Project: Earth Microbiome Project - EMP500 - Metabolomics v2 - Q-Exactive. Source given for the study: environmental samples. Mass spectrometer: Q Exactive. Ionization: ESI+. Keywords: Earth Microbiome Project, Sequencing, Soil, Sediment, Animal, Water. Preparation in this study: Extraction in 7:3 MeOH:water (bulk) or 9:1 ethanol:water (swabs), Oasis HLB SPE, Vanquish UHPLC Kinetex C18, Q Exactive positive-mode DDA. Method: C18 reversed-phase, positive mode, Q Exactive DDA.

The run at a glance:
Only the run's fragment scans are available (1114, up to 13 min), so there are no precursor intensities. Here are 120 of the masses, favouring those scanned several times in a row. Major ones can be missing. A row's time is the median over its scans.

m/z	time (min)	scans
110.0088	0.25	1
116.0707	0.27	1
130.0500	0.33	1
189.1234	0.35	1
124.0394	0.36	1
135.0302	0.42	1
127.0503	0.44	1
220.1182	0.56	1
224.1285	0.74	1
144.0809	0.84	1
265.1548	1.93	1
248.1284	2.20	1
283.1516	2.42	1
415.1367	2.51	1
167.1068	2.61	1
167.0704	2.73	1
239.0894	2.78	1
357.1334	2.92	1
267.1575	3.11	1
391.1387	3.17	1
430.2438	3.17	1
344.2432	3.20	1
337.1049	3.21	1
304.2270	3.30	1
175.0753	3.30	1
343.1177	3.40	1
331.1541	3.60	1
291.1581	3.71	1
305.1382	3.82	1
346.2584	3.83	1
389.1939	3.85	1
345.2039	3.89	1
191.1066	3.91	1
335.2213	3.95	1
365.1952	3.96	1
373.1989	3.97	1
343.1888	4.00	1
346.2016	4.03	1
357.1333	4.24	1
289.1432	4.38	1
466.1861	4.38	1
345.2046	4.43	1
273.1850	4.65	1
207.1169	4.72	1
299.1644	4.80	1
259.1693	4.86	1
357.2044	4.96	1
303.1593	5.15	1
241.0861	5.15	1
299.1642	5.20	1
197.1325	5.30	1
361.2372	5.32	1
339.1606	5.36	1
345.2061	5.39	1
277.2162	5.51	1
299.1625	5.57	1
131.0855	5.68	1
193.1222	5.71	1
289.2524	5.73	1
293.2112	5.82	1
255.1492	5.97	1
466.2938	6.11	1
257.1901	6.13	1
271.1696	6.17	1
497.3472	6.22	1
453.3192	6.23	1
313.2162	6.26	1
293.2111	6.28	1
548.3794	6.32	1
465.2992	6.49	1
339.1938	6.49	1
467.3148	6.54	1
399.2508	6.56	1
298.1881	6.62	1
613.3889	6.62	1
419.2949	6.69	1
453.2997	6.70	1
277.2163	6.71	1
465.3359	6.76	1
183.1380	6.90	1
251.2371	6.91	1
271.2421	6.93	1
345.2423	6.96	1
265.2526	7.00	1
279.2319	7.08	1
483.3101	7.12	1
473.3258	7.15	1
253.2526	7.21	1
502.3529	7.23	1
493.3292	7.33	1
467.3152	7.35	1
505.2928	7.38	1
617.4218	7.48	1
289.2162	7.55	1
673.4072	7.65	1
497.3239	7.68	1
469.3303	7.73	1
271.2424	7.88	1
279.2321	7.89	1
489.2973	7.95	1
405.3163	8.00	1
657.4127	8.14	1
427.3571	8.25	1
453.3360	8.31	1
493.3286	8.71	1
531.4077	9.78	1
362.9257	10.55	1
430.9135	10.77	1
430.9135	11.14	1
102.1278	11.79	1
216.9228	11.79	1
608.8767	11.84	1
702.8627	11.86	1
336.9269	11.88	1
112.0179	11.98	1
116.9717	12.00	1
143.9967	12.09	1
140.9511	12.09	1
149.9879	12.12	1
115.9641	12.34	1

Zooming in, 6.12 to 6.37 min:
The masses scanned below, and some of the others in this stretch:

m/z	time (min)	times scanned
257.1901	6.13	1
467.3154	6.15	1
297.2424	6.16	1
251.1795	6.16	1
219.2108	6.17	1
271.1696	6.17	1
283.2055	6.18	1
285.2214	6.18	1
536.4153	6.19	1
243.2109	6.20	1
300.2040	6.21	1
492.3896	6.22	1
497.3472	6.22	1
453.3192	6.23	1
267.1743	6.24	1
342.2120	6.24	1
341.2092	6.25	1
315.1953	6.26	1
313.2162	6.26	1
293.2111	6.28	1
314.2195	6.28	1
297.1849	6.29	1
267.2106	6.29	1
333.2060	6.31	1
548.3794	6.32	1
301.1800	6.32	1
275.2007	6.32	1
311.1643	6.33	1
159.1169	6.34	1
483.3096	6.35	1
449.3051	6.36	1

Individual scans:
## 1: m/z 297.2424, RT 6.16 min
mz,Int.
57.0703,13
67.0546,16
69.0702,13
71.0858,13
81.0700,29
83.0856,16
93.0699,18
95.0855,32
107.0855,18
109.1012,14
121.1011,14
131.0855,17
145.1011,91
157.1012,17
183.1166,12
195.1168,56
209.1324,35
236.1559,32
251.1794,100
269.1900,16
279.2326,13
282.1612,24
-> Ion formula C18H33O3+; adduct and structure open. A better scan would help confirm this. Confidence 0.90.
Assigned peaks:
- 57.0703 C4H9+
- 67.0546 C5H7+
- 69.0702 C5H9+
- 71.0858 C5H11+
- 81.0700 C6H9+
- 83.0856 C6H11+
- 93.0699 C7H9+
- 95.0855 C7H11+
- 107.0855 C8H11+ (loss of C10H22O3)
- 109.1012 C8H13+ (loss of C10H20O3)
- 279.2326 C18H31O2+ (loss of H2O)

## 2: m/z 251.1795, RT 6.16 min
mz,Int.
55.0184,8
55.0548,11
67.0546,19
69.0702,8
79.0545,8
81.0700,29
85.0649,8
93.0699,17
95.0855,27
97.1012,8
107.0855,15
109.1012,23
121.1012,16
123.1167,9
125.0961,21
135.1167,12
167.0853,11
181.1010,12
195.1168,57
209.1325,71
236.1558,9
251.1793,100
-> Ion formula C19H23+; adduct and structure open. Confidence 0.94.
Assigned peaks:
- 55.0548 C4H7+ (loss of C15H16)
- 67.0546 C5H7+ (loss of C14H16)
- 69.0702 C5H9+ (loss of C14H14)
- 79.0545 C6H7+ (loss of C13H16)
- 81.0700 C6H9+ (loss of C13H14)
- 93.0699 C7H9+ (loss of C12H14)
- 95.0855 C7H11+ (loss of C12H12)
- 97.1012 C7H13+ (loss of C12H10)
- 107.0855 C8H11+ (loss of C11H12)
- 109.1012 C8H13+ (loss of C11H10)
- 123.1167 C9H15+ (loss of C10H8)
- 167.0853 C13H11+ (loss of C6H12)
- 181.1010 C14H13+ (loss of C5H10)
- 195.1168 C15H15+ (loss of C4H8)
- 209.1325 C16H17+ (loss of C3H6)
- 236.1558 C18H20+•
- 251.1793 C19H23+ precursor

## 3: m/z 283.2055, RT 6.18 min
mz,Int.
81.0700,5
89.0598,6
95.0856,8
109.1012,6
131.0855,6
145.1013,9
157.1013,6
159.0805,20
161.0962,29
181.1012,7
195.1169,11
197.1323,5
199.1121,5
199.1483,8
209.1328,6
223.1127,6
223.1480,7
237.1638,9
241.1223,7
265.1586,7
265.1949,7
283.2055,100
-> Ion formula C20H27O+; adduct and structure open. Confidence 1.00.
Assigned peaks:
- 81.0700 C6H9+
- 95.0856 C7H11+ (loss of C13H16O)
- 109.1012 C8H13+ (loss of C12H14O)
- 159.0805 C11H11O+ (loss of C9H16)
- 161.0962 C11H13O+ (loss of C9H14)
- 181.1012 C14H13+ (loss of C6H14O)
- 195.1169 C15H15+ (loss of C5H12O)
- 197.1323 C15H17+ (loss of C5H10O)
- 199.1121 C14H15O+ (loss of C6H12)
- 199.1483 C15H19+ (loss of C5H8O)
- 209.1328 C16H17+ (loss of C4H10O)
- 223.1480 C17H19+ (loss of C3H8O)
- 237.1638 C18H21+ (loss of C2H6O)
- 265.1949 C20H25+ (loss of H2O)
- 283.2055 C20H27O+ precursor

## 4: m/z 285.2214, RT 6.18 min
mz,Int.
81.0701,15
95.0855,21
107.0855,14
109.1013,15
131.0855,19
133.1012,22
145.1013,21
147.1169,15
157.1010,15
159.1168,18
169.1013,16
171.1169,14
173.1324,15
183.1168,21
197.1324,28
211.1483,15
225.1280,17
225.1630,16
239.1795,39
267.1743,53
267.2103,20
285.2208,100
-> Ion formula C20H29O+; adduct and structure open. Confidence 1.00.
Assigned peaks:
- 81.0701 C6H9+
- 95.0855 C7H11+ (loss of C13H18O)
- 107.0855 C8H11+ (loss of C12H18O)
- 109.1013 C8H13+ (loss of C12H16O)
- 169.1013 C13H13+ (loss of C7H16O)
- 183.1168 C14H15+ (loss of C6H14O)
- 197.1324 C15H17+ (loss of C5H12O)
- 211.1483 C16H19+ (loss of C4H10O)
- 225.1630 C17H21+ (loss of C3H8O)
- 239.1795 C18H23+ (loss of C2H6O)
- 267.2103 C20H27+ (loss of H2O)
- 285.2208 C20H29O+ precursor

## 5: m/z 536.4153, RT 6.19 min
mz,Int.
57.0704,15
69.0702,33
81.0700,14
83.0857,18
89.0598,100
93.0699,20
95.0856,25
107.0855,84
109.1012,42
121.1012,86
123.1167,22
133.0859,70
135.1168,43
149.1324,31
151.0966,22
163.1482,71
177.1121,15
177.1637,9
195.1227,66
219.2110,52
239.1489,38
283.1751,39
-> Ion C28H58NO8+, likely [M+NH4]+ of C28H54O8; structure open. Confidence 0.76.
Assigned peaks:
- 57.0704 C4H9+
- 69.0702 C5H9+
- 81.0700 C6H9+
- 83.0857 C6H11+
- 93.0699 C7H9+
- 95.0856 C7H11+
- 107.0855 C8H11+
- 109.1012 C8H13+
- 123.1167 C9H15+
- 149.1324 C11H17+
- 151.0966 C6H15O4+
- 163.1482 C12H19+
- 177.1637 C13H21+
- 195.1227 C8H19O5+
- 219.2110 C16H27+
- 239.1489 C10H23O6+
- 283.1751 C12H27O7+

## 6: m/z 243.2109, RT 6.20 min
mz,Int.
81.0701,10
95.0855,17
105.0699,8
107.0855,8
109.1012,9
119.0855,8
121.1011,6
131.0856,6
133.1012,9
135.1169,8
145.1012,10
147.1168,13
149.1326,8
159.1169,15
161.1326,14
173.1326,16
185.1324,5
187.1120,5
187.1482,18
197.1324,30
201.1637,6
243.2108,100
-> Ion formula probably C18H27+. Confidence 0.78.
Assigned peaks:
- 81.0701 C6H9+ (loss of C12H18)
- 95.0855 C7H11+ (loss of C11H16)
- 105.0699 C8H9+ (loss of C10H18)
- 107.0855 C8H11+ (loss of C10H16)
- 109.1012 C8H13+ (loss of C10H14)
- 119.0855 C9H11+ (loss of C9H16)
- 149.1326 C11H17+ (loss of C7H10)
- 161.1326 C12H17+ (loss of C6H10)
- 185.1324 C14H17+ (loss of C4H10)
- 187.1482 C14H19+ (loss of C4H8)
- 201.1637 C15H21+ (loss of C3H6)
- 243.2108 C18H27+ precursor

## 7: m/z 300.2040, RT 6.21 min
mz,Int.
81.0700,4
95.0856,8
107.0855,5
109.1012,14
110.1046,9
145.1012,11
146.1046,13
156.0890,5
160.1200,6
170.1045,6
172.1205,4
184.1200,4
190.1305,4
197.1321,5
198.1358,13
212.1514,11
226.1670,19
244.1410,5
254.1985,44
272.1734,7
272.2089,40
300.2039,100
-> Ion formula C20H27O2+; adduct and structure open. What was isolated is the M+1 isotope of that ion.

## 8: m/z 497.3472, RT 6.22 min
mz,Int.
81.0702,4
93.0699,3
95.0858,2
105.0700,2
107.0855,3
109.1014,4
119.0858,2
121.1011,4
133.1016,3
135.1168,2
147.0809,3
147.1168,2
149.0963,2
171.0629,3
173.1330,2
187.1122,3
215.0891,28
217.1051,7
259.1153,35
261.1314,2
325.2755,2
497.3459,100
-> Low-mass fragments fit 149.0963 C10H13O+, 119.0858 C9H11+, 109.1014 C8H13+, 107.0855 C8H11+, 105.0700 C8H9+, 95.0858 C7H11+, 93.0699 C7H9+, 81.0702 C6H9+.

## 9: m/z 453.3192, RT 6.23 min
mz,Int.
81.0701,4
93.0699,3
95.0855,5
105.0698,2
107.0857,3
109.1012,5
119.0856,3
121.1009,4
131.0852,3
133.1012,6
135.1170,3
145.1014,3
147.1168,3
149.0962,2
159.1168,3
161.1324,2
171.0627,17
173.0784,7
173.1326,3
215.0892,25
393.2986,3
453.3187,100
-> Ion formula probably C24H46NaO6+. A better scan would help confirm this. Confidence 0.69.
Assigned peaks:
- 81.0701 C6H9+
- 93.0699 C7H9+
- 95.0855 C7H11+
- 105.0698 C8H9+
- 107.0857 C8H11+
- 109.1012 C8H13+
- 119.0856 C9H11+
- 149.0962 C10H13O+
- 161.1324 C12H17+
- 171.0627 C6H12NaO4+
- 173.0784 C6H14NaO4+
- 215.0892 C8H16NaO5+
- 393.2986 C22H42NaO4+ (loss of C2H4O2)
- 453.3187 C24H46NaO6+ precursor

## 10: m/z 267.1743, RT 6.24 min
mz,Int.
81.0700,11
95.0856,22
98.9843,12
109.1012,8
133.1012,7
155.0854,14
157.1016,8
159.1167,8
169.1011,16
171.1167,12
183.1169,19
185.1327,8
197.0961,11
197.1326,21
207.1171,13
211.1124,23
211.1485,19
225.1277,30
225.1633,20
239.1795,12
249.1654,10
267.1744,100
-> Ion formula C19H23O+; adduct and structure open. Confidence 1.00.
Assigned peaks:
- 81.0700 C6H9+ (loss of C13H14O)
- 95.0856 C7H11+ (loss of C12H12O)
- 109.1012 C8H13+ (loss of C11H10O)
- 155.0854 C12H11+ (loss of C7H12O)
- 169.1011 C13H13+ (loss of C6H10O)
- 183.1169 C14H15+ (loss of C5H8O)
- 185.1327 C14H17+ (loss of C5H6O)
- 197.0961 C14H13O+ (loss of C5H10)
- 197.1326 C15H17+ (loss of C4H6O)
- 207.1171 C16H15+ (loss of C3H8O)
- 211.1124 C15H15O+ (loss of C4H8)
- 211.1485 C16H19+ (loss of C3H4O)
- 225.1277 C16H17O+ (loss of C3H6)
- 225.1633 C17H21+ (loss of C2H2O)
- 239.1795 C18H23+ (loss of CO)
- 267.1744 C19H23O+ precursor

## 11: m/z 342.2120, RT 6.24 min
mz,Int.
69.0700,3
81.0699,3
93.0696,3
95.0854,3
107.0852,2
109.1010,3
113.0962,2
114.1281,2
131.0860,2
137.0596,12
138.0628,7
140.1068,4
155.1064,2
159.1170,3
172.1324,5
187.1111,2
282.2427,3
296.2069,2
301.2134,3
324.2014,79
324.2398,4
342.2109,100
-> C14H32NO8+ fits the precursor's mass; [M+H]+ of C14H31NO8. Structure not assigned.
Assigned peaks:
- 69.0700 C5H9+
- 81.0699 C6H9+
- 137.0596 C8H9O2+
- 140.1068 C8H14NO+
- 172.1324 C9H18NO2+
- 324.2014 C14H30NO7+ (loss of H2O)
- 342.2109 C14H32NO8+ precursor

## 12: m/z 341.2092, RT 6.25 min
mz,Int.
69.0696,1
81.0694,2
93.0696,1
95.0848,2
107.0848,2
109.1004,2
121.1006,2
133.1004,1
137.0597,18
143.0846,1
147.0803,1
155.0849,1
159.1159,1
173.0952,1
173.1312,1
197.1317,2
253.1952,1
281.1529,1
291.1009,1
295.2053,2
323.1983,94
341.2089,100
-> Ion formula probably C20H30NaO3+. A better scan would help confirm this. Confidence 0.75.
Assigned peaks:
- 137.0597 C8H9O2+
- 323.1983 C20H28NaO2+ (loss of H2O)
- 341.2089 C20H30NaO3+ precursor

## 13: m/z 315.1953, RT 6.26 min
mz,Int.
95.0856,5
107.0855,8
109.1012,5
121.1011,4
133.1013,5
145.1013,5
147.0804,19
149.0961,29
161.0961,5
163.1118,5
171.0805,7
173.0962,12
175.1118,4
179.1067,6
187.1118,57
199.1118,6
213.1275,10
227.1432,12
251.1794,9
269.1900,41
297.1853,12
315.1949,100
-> Ion formula C20H27O3+; adduct and structure open. Confidence 1.00. Likely class: Prenol lipids.
Assigned peaks:
- 95.0856 C7H11+
- 107.0855 C8H11+
- 109.1012 C8H13+
- 147.0804 C10H11O+ (loss of C10H16O2)
- 149.0961 C10H13O+ (loss of C10H14O2)
- 161.0961 C11H13O+ (loss of C9H14O2)
- 163.1118 C11H15O+ (loss of C9H12O2)
- 171.0805 C12H11O+ (loss of C8H16O2)
- 173.0962 C12H13O+ (loss of C8H14O2)
- 175.1118 C12H15O+ (loss of C8H12O2)
- 179.1067 C11H15O2+ (loss of C9H12O)
- 187.1118 C13H15O+ (loss of C7H12O2)
- 199.1118 C14H15O+ (loss of C6H12O2)
- 213.1275 C15H17O+ (loss of C5H10O2)
- 227.1432 C16H19O+ (loss of C4H8O2)
- 251.1794 C19H23+ (loss of CH2O2 + H2O)
- 269.1900 C19H25O+ (loss of CH2O2)
- 297.1853 C20H25O2+ (loss of H2O)
- 315.1949 C20H27O3+ precursor

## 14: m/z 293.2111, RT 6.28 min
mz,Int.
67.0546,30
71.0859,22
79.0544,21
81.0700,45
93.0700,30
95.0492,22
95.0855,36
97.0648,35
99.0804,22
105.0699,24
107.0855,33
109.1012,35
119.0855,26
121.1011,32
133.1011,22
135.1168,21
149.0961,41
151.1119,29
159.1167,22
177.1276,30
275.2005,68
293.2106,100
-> Ion formula C18H29O3+; adduct and structure open. Confidence 1.00.
Assigned peaks:
- 67.0546 C5H7+
- 71.0859 C5H11+
- 79.0544 C6H7+
- 81.0700 C6H9+
- 93.0700 C7H9+
- 95.0492 C6H7O+ (loss of C12H22O2)
- 95.0855 C7H11+ (loss of C11H18O3)
- 97.0648 C6H9O+ (loss of C12H20O2)
- 99.0804 C6H11O+ (loss of C12H18O2)
- 105.0699 C8H9+ (loss of C10H20O3)
- 107.0855 C8H11+ (loss of C10H18O3)
- 109.1012 C8H13+ (loss of C10H16O3)
- 119.0855 C9H11+ (loss of C9H18O3)
- 149.0961 C10H13O+ (loss of C8H16O2)
- 151.1119 C10H15O+ (loss of C8H14O2)
- 177.1276 C12H17O+ (loss of C6H12O2)
- 275.2005 C18H27O2+ (loss of H2O)
- 293.2106 C18H29O3+ precursor

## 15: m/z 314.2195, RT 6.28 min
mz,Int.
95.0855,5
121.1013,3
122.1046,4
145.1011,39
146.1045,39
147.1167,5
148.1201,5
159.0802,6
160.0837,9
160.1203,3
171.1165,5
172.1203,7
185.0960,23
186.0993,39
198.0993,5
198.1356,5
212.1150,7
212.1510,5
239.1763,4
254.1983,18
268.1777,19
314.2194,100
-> Ion formula C21H29O2+; adduct and structure open. What was isolated is the M+1 isotope of that ion.

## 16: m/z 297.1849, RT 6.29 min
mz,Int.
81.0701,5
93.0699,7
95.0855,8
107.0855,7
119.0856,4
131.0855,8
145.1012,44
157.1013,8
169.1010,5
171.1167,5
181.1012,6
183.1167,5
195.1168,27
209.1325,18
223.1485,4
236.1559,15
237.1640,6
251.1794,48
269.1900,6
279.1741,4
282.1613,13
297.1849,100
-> Ion formula C20H25O2+; adduct and structure open. Confidence 1.00. Likely class: Prenol lipids.
Assigned peaks:
- 81.0701 C6H9+
- 93.0699 C7H9+
- 95.0855 C7H11+
- 107.0855 C8H11+ (loss of C12H14O2)
- 119.0856 C9H11+ (loss of C11H14O2)
- 169.1010 C13H13+ (loss of C7H12O2)
- 181.1012 C14H13+ (loss of C6H12O2)
- 183.1167 C14H15+ (loss of C6H10O2)
- 195.1168 C15H15+ (loss of C5H10O2)
- 209.1325 C16H17+ (loss of C4H8O2)
- 223.1485 C17H19+ (loss of C3H6O2)
- 236.1559 C18H20+•
- 237.1640 C18H21+ (loss of C2H4O2)
- 251.1794 C19H23+ (loss of CH2O2)
- 269.1900 C19H25O+ (loss of CO)
- 279.1741 C20H23O+ (loss of H2O)
- 282.1613 C19H22O2+•
- 297.1849 C20H25O2+ precursor

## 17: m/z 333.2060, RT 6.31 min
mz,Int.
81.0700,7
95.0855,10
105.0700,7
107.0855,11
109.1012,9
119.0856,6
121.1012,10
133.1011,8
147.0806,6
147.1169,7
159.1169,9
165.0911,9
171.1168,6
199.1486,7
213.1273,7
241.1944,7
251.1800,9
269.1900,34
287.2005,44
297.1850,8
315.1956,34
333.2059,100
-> Ion C20H29O4+, likely [M+H]+ of C20H28O4; structure open. Confidence 0.93.
Assigned peaks:
- 81.0700 C6H9+
- 95.0855 C7H11+
- 105.0700 C8H9+
- 107.0855 C8H11+
- 109.1012 C8H13+
- 119.0856 C9H11+
- 147.0806 C10H11O+ (loss of C10H18O3)
- 165.0911 C10H13O2+ (loss of C10H16O2)
- 199.1486 C15H19+ (loss of C5H10O4)
- 213.1273 C15H17O+ (loss of C5H12O3)
- 241.1944 C18H25+ (loss of C2H4O4)
- 251.1800 C19H23+
- 269.1900 C19H25O+ (loss of CH2O2 + H2O)
- 287.2005 C19H27O2+ (loss of CH2O2)
- 297.1850 C20H25O2+ (loss of 2 H2O)
- 315.1956 C20H27O3+ (loss of H2O)
- 333.2059 C20H29O4+ precursor

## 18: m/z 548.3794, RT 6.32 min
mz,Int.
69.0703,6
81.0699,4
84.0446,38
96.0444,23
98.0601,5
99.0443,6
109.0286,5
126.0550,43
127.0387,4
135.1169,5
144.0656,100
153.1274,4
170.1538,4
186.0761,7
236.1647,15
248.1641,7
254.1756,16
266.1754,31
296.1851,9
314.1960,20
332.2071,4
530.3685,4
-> Ion C28H54NO9+, likely [M+H]+ of C28H53NO9; structure open. Confidence 0.95.
Assigned peaks:
- 69.0703 C5H9+
- 84.0446 C4H6NO+
- 96.0444 C5H6NO+
- 98.0601 C5H8NO+
- 99.0443 C5H7O2+
- 109.0286 C6H5O2+
- 126.0550 C6H8NO2+
- 144.0656 C6H10NO3+
- 170.1538 C10H20NO+
- 186.0761 C8H12NO4+
- 236.1647 C14H22NO2+
- 248.1641 C15H22NO2+
- 254.1756 C14H24NO3+
- 266.1754 C15H24NO3+
- 296.1851 C16H26NO4+
- 314.1960 C16H28NO5+
- 530.3685 C28H52NO8+ (loss of H2O)

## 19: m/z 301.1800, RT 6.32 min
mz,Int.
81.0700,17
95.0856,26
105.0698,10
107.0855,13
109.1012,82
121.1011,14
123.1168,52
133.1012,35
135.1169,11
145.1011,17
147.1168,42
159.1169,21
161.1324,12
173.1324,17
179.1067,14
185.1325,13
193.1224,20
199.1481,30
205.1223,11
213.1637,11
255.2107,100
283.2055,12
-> Ion formula C19H25O3+; adduct and structure open. Confidence 1.00.
Assigned peaks:
- 81.0700 C6H9+
- 95.0856 C7H11+
- 105.0698 C8H9+ (loss of C11H16O3)
- 107.0855 C8H11+ (loss of C11H14O3)
- 109.1012 C8H13+ (loss of C11H12O3)
- 123.1168 C9H15+ (loss of C10H10O3)
- 161.1324 C12H17+ (loss of C7H8O3)
- 179.1067 C11H15O2+ (loss of C8H10O)
- 185.1325 C14H17+ (loss of C5H8O3)
- 193.1224 C12H17O2+ (loss of C7H8O)
- 199.1481 C15H19+ (loss of C4H6O3)
- 205.1223 C13H17O2+ (loss of C6H8O)
- 213.1637 C16H21+ (loss of C3H4O3)

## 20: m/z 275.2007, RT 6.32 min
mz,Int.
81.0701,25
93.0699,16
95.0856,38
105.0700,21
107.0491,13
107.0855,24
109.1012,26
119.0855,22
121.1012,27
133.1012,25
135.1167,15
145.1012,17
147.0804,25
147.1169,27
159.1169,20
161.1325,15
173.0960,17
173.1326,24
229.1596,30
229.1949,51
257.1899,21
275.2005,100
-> Ion formula C18H27O2+; adduct and structure open. Confidence 1.00.
Assigned peaks:
- 81.0701 C6H9+ (loss of C12H18O2)
- 93.0699 C7H9+ (loss of C11H18O2)
- 95.0856 C7H11+ (loss of C11H16O2)
- 105.0700 C8H9+ (loss of C10H18O2)
- 107.0491 C7H7O+ (loss of C11H20O)
- 107.0855 C8H11+ (loss of C10H16O2)
- 109.1012 C8H13+ (loss of C10H14O2)
- 119.0855 C9H11+ (loss of C9H16O2)
- 147.0804 C10H11O+ (loss of C8H16O)
- 161.1325 C12H17+ (loss of C6H10O2)
- 173.0960 C12H13O+ (loss of C6H14O)
- 229.1596 C16H21O+ (loss of C2H6O)
- 229.1949 C17H25+ (loss of CH2O2)
- 257.1899 C18H25O+ (loss of H2O)
- 275.2005 C18H27O2+ precursor

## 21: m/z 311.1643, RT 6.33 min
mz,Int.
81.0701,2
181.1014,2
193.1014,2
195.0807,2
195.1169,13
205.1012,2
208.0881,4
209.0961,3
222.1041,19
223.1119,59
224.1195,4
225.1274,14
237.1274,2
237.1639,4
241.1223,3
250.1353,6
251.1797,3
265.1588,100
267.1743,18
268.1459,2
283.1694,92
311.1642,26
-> Ion formula C20H23O3+; adduct and structure open. Confidence 0.97.
Assigned peaks:
- 195.1169 C15H15+ (loss of C5H8O3)
- 222.1041 C16H14O+•
- 223.1119 C16H15O+ (loss of C4H8O2)
- 225.1274 C16H17O+ (loss of C4H6O2)
- 265.1588 C19H21O+ (loss of CH2O2)
- 267.1743 C19H23O+ (loss of CO2)
- 283.1694 C19H23O2+ (loss of CO)
- 311.1642 C20H23O3+ precursor

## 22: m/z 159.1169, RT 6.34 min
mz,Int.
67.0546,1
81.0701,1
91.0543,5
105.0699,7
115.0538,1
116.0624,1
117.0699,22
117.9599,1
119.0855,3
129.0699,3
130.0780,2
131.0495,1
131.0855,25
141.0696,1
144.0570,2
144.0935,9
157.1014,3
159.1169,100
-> Ion formula C12H15+; adduct and structure open. Confidence 1.00.
Assigned peaks:
- 67.0546 C5H7+ (loss of C7H8)
- 81.0701 C6H9+ (loss of C6H6)
- 91.0543 C7H7+ (loss of C5H8)
- 105.0699 C8H9+ (loss of C4H6)
- 115.0538 C9H7+ (loss of C3H8)
- 117.0699 C9H9+ (loss of C3H6)
- 119.0855 C9H11+ (loss of C3H4)
- 129.0699 C10H9+ (loss of C2H6)
- 144.0935 C11H12+•

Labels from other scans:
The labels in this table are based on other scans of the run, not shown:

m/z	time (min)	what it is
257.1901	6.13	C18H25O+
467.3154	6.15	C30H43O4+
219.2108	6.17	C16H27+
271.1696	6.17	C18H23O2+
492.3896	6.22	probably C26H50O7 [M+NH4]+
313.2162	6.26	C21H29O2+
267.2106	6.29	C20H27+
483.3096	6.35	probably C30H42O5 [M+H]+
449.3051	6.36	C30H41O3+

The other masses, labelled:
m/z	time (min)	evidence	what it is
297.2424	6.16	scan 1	probably C18H33O3+
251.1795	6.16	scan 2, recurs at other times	C19H23+ (perhaps background, or a peak's tail)
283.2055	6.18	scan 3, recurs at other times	C20H27O+ (perhaps background, or a peak's tail)
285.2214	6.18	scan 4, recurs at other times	C20H29O+ (perhaps background, or a peak's tail)
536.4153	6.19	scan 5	probably C28H54O8 [M+NH4]+
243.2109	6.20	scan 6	tentatively C18H27+
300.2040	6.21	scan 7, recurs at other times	perhaps an isotope peak of C20H27O2+ (perhaps background, or a peak's tail)
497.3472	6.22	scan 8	unlabelled
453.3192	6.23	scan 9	tentatively C24H46NaO6+
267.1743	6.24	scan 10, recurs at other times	C19H23O+ (perhaps background, or a peak's tail)
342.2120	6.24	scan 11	probably C14H31NO8 [M+H]+
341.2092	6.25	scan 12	tentatively C20H30NaO3+
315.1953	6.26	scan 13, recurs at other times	C20H27O3+ (perhaps background, or a peak's tail)
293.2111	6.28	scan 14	C18H29O3+
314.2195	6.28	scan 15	perhaps an isotope peak of C21H29O2+
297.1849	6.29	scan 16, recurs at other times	C20H25O2+ (perhaps background, or a peak's tail)
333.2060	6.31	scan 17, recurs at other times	probably C20H28O4 [M+H]+ (perhaps background, or a peak's tail)
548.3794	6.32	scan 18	probably C28H53NO9 [M+H]+
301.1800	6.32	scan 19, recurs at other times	C19H25O3+ (perhaps background, or a peak's tail)
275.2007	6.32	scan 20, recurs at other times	C18H27O2+ (perhaps background, or a peak's tail)
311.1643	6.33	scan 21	C20H23O3+
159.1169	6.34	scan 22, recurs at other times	C12H15+ (perhaps background, or a peak's tail)